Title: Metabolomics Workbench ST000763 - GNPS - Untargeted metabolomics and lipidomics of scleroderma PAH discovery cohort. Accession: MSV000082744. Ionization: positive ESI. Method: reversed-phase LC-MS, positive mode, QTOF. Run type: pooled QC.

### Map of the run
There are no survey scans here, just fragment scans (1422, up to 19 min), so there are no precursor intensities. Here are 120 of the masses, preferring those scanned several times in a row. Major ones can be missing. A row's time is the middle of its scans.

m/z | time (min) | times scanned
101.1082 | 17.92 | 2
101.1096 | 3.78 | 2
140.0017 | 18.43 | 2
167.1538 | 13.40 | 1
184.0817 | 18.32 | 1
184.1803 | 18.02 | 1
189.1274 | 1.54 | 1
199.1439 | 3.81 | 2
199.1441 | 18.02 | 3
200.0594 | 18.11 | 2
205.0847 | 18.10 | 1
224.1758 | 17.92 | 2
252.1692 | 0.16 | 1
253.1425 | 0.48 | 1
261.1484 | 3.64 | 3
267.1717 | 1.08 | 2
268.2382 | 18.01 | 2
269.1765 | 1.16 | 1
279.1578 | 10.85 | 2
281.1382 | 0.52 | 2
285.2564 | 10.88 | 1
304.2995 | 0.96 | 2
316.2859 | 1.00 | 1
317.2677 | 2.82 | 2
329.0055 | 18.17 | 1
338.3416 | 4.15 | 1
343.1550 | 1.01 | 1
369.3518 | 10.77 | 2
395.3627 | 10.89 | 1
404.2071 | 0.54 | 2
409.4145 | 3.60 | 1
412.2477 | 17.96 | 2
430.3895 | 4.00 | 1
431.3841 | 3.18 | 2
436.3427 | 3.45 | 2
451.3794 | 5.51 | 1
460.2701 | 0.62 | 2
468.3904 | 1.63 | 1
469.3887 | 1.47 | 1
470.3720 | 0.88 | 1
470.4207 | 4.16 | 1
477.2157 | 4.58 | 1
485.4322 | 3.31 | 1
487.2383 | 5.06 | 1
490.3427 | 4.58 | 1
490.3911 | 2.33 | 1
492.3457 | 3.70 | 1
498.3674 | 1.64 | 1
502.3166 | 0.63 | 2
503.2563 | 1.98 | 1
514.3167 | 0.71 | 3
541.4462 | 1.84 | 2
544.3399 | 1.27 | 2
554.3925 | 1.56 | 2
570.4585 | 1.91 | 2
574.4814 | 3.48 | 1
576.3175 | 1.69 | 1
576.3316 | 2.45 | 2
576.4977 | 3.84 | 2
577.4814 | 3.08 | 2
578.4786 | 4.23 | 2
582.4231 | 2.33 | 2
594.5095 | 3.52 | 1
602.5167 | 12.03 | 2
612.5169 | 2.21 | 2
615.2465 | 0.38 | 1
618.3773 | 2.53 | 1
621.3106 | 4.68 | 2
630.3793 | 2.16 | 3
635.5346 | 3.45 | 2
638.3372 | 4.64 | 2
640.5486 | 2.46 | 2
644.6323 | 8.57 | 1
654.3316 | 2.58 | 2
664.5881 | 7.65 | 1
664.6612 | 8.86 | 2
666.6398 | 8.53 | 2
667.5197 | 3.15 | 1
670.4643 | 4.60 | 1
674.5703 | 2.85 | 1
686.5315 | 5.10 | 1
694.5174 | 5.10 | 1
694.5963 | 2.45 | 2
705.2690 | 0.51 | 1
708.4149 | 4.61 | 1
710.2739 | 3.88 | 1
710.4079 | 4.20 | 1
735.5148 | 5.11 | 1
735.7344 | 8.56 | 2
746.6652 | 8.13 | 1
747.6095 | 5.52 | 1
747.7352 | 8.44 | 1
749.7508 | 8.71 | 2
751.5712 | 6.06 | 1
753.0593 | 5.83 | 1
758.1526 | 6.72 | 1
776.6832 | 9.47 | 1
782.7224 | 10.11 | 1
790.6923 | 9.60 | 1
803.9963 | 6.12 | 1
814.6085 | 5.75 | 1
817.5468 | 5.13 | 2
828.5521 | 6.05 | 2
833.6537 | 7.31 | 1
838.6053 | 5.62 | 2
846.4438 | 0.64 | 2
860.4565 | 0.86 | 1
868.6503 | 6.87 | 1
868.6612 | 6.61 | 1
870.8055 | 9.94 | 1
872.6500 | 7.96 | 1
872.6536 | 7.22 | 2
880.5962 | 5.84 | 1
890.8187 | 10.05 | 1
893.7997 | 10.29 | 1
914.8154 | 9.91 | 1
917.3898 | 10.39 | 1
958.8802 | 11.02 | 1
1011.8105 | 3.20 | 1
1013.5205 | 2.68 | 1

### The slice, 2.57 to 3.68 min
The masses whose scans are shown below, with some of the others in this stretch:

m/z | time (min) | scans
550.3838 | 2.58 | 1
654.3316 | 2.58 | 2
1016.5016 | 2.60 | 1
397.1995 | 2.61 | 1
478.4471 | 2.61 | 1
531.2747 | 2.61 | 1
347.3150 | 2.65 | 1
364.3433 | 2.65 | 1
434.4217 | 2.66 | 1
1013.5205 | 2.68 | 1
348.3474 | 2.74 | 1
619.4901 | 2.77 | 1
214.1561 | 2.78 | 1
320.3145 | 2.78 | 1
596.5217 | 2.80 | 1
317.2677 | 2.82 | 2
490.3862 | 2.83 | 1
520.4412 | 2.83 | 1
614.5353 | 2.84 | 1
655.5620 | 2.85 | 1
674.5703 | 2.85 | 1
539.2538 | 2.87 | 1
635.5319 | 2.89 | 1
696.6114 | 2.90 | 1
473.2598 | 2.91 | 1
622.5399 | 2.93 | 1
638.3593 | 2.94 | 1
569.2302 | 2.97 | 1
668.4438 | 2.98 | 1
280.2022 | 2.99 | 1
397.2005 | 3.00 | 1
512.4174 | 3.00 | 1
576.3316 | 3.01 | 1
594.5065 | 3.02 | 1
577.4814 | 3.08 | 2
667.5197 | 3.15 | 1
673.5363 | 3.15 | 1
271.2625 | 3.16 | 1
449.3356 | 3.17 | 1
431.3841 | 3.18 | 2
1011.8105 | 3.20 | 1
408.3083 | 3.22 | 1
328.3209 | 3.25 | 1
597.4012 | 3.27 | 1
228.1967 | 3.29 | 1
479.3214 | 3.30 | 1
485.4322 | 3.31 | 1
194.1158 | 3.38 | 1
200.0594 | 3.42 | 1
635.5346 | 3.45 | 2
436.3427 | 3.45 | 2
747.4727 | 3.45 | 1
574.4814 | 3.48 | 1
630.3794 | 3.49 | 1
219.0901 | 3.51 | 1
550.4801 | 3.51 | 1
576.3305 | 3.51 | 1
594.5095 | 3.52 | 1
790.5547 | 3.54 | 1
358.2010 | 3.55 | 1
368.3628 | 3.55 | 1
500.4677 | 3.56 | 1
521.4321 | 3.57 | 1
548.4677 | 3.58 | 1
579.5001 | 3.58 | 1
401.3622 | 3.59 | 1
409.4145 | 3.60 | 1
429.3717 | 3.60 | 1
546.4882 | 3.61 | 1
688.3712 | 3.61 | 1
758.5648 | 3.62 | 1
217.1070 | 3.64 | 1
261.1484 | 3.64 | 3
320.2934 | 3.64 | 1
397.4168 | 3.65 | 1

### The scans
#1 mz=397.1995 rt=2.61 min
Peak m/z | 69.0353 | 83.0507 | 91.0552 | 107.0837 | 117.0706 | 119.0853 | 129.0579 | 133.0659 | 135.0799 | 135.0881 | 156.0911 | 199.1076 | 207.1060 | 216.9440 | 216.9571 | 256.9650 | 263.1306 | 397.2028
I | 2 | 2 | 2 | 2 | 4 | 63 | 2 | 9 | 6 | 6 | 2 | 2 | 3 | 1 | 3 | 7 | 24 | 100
Ion formula C24H29O5+; adduct and structure open. This scan alone may not settle the call. (p = 0.96).
Peaks: 117.0706: C9H9+ | 119.0853: C9H11+ | 133.0659: C9H9O+ | 135.0799: C9H11O+ | 397.2028: precursor

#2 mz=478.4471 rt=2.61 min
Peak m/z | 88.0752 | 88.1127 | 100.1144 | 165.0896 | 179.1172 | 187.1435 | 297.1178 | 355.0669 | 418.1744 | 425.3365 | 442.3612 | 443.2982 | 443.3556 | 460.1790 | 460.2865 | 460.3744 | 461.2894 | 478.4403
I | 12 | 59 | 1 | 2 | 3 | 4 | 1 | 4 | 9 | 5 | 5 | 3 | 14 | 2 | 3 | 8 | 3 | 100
Low-mass fragments fit 88.1127 C5H14N+, 88.0752 C4H10NO+. No formula scored well. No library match.

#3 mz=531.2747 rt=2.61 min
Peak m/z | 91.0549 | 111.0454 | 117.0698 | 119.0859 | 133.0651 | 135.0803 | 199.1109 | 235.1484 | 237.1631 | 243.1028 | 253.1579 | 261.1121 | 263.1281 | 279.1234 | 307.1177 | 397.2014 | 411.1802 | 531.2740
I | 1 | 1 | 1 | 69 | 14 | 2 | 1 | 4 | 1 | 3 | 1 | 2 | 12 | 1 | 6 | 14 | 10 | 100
Ion formula probably C33H39O6+. Another ion of the same compound would help confirm this. (p = 0.73).
Peaks: 119.0859: C9H11+ | 133.0651: C9H9O+ | 235.1484: C18H19+ | 243.1028: C15H15O3+ | 263.1281: C15H19O4+ | 307.1177: C16H19O6+ | 397.2014: C24H29O5+ (loss of C9H10O) | 411.1802: C24H27O6+ (loss of C9H12) | 531.2740: precursor

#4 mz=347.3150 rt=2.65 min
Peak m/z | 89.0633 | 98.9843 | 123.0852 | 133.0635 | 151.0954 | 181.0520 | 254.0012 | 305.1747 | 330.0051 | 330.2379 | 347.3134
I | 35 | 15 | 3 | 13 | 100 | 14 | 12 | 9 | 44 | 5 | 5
Ion formula C20H43O4+; adduct and structure open. This scan alone may not settle the call.

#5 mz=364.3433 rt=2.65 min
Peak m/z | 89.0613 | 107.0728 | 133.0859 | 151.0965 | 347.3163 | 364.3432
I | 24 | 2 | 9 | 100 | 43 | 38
Likely 2-[2-(2-tetradecoxyethoxy)ethoxy]ethanol, CCCCCCCCCCCCCCOCCOCCOCCO or a close isomer (C20H42O4, [M+NH4]+). (p = 0.72).
Peaks: 151.0965: C6H15O4+ | 347.3163: C20H43O4+ (loss of NH3) | 364.3432: precursor

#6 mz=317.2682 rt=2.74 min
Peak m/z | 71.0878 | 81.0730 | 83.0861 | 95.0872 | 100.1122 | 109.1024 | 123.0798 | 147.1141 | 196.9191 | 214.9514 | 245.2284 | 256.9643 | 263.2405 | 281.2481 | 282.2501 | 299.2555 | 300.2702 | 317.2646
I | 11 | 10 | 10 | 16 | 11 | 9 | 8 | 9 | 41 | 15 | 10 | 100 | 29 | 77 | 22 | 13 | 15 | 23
Ion formula probably C18H37O4+.

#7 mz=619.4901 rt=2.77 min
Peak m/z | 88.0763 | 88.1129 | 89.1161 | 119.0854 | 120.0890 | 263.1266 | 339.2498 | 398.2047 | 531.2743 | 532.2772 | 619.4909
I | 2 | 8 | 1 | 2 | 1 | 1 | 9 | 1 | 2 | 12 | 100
Ion formula probably C36H68NaO6+. Another ion of the same compound would help confirm this.

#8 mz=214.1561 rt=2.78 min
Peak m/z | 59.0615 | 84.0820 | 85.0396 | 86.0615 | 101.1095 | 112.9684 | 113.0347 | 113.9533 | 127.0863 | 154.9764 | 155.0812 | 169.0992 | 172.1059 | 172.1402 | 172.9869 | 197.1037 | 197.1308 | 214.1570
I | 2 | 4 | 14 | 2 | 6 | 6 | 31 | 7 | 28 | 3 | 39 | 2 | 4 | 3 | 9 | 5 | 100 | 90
Losses from the precursor: NH3 to 197.1308. Low-mass fragments fit 113.0347 C4H5N2O2+, 85.0396 C3H5N2O+. No formula scored well. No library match.

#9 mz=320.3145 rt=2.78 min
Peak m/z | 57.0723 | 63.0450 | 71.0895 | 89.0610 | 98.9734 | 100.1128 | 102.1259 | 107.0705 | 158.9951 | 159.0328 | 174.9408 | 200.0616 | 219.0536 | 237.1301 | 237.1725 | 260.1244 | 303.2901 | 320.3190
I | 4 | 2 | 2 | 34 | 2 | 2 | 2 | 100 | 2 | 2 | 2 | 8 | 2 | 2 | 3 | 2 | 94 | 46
Ion formula probably C18H42NO3+. This scan alone may not settle the call. (p = 0.72).
Peaks: 107.0705: C4H11O3+ | 303.2901: C18H39O3+ (loss of NH3) | 320.3190: precursor
Structure candidates for C18H38O3 [M+NH4]+, most likely first: 2-(2-tetradecoxyethoxy)ethanol, CCCCCCCCCCCCCCOCCOCCO 0.34 | none of these 0.66

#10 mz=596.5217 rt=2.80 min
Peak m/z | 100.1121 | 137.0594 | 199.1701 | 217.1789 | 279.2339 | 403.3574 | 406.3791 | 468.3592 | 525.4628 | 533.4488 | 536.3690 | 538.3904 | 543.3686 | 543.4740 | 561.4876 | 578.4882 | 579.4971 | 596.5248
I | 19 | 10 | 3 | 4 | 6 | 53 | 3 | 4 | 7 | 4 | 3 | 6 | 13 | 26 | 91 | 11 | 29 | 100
Ion formula probably C36H70NO5+. Another ion of the same compound would help confirm this. (p = 0.54).
Peaks: 137.0594: C8H9O2+ | 561.4876: C36H65O4+ (loss of H2O + NH3) | 579.4971: C36H67O5+ (loss of NH3) | 596.5248: precursor

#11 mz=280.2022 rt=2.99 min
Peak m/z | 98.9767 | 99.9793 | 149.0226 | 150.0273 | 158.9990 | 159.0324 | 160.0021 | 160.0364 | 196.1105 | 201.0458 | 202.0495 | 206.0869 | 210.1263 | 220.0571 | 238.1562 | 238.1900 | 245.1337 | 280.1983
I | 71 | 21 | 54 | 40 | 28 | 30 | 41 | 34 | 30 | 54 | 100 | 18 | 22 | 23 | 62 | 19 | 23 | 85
Losses from the precursor: C3H6 to 238.1562. No formula scored well. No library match.

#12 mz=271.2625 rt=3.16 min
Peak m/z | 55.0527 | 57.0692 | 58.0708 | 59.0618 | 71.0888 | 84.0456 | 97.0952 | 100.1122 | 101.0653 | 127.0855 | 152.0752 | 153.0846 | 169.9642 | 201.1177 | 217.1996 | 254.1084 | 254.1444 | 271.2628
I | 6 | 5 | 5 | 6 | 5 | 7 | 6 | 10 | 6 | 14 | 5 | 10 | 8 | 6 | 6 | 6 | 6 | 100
Low-mass fragments fit 57.0692 C4H9+. No formula scored well. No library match.

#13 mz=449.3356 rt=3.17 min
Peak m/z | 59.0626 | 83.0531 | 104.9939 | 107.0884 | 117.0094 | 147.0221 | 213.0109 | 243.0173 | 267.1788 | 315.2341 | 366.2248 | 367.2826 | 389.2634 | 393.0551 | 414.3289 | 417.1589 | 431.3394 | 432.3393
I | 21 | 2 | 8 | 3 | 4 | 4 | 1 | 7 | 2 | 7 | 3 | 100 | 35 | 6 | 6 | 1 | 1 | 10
Ion formula probably C26H45N2O4+. Another ion of the same compound would help confirm this.

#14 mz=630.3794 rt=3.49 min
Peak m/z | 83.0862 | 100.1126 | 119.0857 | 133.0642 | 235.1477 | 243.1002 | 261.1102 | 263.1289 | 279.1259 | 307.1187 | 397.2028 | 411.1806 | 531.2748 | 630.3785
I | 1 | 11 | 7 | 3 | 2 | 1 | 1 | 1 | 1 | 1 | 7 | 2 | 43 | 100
Low-mass fragments fit 119.0857 C9H11+, 100.1126 C6H14N+. Candidate ion formulas, none certain: C39H52NO6+ 0.50. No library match.

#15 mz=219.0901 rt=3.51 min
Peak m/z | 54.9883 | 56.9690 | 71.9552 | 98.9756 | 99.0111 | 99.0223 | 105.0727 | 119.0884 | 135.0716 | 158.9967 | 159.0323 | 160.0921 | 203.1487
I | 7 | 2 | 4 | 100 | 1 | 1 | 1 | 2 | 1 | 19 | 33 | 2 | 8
Likely metal adduct ion. (p = 0.71)

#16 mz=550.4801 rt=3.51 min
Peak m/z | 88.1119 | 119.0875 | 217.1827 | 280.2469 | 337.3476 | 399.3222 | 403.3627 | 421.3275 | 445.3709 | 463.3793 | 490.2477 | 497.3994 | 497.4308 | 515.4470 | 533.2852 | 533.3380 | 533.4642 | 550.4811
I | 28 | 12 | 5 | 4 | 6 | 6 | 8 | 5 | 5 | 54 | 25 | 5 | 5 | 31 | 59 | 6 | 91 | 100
Ion formula probably C34H64NO4+. This scan alone may not settle the call.

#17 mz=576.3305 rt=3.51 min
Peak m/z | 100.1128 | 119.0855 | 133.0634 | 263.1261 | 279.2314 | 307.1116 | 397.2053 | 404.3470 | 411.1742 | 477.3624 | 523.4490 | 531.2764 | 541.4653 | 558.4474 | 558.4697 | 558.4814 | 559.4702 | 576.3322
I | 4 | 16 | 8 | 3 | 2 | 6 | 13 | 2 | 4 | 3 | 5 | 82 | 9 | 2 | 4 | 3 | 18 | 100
Low-mass fragments fit 119.0855 C9H11+, 100.1128 C6H14N+. No formula scored well. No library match.

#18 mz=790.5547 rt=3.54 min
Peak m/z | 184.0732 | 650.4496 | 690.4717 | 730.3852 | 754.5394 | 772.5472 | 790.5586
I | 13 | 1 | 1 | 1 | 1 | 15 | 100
Ion formula probably C42H81NO10P+. (p = 0.90).
Peaks: 184.0732: C5H15NO4P+ | 772.5472: C42H79NO9P+ (loss of H2O) | 790.5586: precursor

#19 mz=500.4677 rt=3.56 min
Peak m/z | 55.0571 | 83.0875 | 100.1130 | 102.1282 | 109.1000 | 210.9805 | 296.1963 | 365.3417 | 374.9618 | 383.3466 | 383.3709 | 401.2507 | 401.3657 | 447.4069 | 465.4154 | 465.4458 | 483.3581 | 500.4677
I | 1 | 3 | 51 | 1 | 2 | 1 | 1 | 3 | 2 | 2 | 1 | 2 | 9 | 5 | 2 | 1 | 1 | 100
Low-mass fragments fit 100.1130 C6H14N+. Candidate ion formulas, none certain: C30H62NO4+ 0.59. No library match.

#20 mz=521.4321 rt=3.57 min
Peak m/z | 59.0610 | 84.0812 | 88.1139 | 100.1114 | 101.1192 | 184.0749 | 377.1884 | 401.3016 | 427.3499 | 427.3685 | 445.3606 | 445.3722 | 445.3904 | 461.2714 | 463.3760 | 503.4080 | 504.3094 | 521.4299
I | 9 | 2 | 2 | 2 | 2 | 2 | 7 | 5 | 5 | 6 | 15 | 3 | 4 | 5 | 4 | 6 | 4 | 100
Low-mass fragments fit 100.1114 C6H14N+, 84.0812 C5H10N+, 59.0610 C2H7N2+. No formula scored well. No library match.

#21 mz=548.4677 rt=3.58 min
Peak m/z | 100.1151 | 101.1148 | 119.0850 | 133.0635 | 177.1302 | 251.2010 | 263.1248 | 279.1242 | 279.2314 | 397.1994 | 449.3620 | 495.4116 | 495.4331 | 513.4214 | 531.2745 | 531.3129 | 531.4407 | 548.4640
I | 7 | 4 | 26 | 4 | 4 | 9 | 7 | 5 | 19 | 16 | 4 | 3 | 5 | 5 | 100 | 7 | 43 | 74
Losses from the precursor: NH3 to 531.4407. Low-mass fragments fit 119.0850 C9H11+. No formula scored well. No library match.

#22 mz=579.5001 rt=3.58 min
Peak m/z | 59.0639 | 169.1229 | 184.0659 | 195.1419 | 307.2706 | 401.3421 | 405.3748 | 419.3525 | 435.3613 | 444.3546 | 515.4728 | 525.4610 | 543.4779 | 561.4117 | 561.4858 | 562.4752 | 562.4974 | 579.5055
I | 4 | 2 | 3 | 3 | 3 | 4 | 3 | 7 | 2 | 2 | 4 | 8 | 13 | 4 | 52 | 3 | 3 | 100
Losses from the precursor: 2 H2O to 543.4779. Candidate ion formulas, none certain: C36H67O5+ 0.90. Top candidate: [M+H]+ of C36H66O5. Assuming C36H67O5+: assigned ions: 561.4858 C36H65O4+, 543.4779 C36H63O3+, 419.3525 C27H47O3+, 405.3748 C27H49O2+, 169.1229 C10H17O2+. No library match.

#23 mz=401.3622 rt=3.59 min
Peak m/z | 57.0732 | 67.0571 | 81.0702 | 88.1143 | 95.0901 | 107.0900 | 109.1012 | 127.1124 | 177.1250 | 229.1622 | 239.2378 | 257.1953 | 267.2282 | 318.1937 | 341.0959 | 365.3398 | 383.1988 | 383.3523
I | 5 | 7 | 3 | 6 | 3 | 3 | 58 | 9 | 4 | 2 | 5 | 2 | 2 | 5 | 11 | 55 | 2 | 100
Ion formula probably C24H49O4+. Another ion of the same compound would help confirm this. (p = 0.70).
Peaks: 109.1012: C8H13+ | 127.1124: C8H15O+ | 239.2378: C16H31O+ (loss of C8H18O3) | 383.3523: C24H47O3+ (loss of H2O)

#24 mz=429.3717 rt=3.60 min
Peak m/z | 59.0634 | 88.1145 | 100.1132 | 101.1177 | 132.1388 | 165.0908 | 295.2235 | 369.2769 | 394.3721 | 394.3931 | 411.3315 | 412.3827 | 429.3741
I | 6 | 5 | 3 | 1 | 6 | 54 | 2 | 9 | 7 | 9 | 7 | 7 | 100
Ion formula probably C29H49O2+. This scan alone may not settle the call.

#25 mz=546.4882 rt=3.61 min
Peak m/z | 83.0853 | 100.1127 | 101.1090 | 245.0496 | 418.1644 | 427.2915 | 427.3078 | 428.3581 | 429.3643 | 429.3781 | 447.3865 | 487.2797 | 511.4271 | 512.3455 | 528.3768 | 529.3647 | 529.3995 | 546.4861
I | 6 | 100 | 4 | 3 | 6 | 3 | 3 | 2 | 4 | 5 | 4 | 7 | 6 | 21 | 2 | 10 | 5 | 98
Low-mass fragments fit 100.1127 C6H14N+, 83.0853 C6H11+. Candidate ion formulas, none certain: C35H64NO3+ 0.18. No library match.

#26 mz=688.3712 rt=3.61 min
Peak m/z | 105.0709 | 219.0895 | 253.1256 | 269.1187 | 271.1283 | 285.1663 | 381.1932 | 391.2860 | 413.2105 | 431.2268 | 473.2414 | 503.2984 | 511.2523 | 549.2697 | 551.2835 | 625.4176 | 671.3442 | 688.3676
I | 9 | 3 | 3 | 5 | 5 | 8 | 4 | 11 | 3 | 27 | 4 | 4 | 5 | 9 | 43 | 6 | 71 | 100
Losses from the precursor: NH3 to 671.3442. Low-mass fragments fit 105.0709 C8H9+. No formula scored well. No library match.

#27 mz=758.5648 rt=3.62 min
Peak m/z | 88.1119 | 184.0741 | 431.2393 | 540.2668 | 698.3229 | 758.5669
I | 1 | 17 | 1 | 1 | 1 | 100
Ion formula probably C42H81NO8P+. This scan alone may not settle the call. (p = 0.66).
Peaks: 88.1119: C5H14N+ | 184.0741: C5H15NO4P+ | 758.5669: precursor

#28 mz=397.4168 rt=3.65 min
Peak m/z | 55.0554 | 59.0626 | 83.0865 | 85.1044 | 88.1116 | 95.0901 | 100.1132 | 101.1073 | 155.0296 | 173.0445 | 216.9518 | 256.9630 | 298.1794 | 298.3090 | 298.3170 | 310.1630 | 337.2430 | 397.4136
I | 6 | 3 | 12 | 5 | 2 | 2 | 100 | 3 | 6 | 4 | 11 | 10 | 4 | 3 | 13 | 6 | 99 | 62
Low-mass fragments fit 100.1132 C6H14N+, 83.0865 C6H11+. No formula scored well. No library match.

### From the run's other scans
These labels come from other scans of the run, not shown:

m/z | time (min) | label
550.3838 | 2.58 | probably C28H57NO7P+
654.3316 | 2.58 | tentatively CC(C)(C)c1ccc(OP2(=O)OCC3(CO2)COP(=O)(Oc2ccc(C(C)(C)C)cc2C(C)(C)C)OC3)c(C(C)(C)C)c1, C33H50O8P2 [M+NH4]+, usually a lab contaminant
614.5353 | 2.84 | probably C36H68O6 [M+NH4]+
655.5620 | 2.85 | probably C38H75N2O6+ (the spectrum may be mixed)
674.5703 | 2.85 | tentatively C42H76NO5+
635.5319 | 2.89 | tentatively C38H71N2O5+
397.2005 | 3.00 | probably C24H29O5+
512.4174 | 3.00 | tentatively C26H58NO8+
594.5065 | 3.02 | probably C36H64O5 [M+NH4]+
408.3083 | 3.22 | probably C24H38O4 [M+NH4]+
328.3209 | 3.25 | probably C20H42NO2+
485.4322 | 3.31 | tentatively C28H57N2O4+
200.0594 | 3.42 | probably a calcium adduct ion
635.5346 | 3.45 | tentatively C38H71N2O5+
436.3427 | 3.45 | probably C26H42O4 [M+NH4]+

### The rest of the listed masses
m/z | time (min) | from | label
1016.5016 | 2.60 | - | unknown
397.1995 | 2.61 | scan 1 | probably C24H29O5+
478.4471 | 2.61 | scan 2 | unknown
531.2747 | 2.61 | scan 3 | tentatively C33H39O6+
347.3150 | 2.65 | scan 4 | probably C20H43O4+
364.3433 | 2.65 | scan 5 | likely 2-[2-(2-tetradecoxyethoxy)ethoxy]ethanol or an isomer, C20H42O4 [M+NH4]+, usually a lab contaminant
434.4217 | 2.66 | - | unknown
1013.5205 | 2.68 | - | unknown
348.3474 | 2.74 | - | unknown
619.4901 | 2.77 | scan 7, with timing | probably [M+Na]+ of the molecule that gives 614.5353 (C36H68O6)
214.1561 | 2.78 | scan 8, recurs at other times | unknown (perhaps background, or a peak's tail)
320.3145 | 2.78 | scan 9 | tentatively C18H42NO3+
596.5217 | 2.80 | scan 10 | tentatively C36H70NO5+
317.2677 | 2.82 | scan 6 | tentatively C18H37O4+
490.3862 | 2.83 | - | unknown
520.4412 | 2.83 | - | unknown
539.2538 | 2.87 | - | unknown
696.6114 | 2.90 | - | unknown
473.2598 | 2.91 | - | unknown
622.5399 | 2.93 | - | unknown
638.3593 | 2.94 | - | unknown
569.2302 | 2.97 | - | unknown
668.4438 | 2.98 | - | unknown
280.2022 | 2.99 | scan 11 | unknown
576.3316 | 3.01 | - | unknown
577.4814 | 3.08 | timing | probably [M+H]+ of the molecule that gives 594.5065 (C36H64O5)
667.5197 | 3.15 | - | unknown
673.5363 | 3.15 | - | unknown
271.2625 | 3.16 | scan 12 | unknown
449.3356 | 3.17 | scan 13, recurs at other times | tentatively C26H45N2O4+ (perhaps background, or a peak's tail)
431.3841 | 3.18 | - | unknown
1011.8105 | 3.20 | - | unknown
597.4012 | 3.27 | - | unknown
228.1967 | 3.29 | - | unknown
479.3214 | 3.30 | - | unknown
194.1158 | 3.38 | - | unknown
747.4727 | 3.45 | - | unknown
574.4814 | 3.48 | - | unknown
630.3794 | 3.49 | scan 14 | unknown
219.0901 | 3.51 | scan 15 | probably a metal adduct ion
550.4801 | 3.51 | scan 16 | tentatively C34H64NO4+
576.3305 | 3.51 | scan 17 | unknown
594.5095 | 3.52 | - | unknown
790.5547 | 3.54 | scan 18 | tentatively C42H81NO10P+
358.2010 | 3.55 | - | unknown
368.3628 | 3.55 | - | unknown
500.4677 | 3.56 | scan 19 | unknown
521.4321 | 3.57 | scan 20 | unknown
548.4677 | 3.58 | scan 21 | unknown
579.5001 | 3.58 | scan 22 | unknown
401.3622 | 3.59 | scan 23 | tentatively C24H49O4+
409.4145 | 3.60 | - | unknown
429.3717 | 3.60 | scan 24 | tentatively C29H49O2+
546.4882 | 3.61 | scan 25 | unknown
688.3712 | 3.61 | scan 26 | unknown
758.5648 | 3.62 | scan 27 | tentatively C42H81NO8P+
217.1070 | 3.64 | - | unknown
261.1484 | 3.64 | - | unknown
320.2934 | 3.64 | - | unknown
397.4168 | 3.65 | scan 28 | unknown

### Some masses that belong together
- At 2.84 min, 2 masses probably come from one molecule, C36H68O6: 614.5353 [M+NH4]+ and 619.4901 [M+Na]+.
- At 3.02 min, 2 masses probably come from one molecule, C36H64O5: 594.5065 [M+NH4]+ and 577.4814 [M+H]+.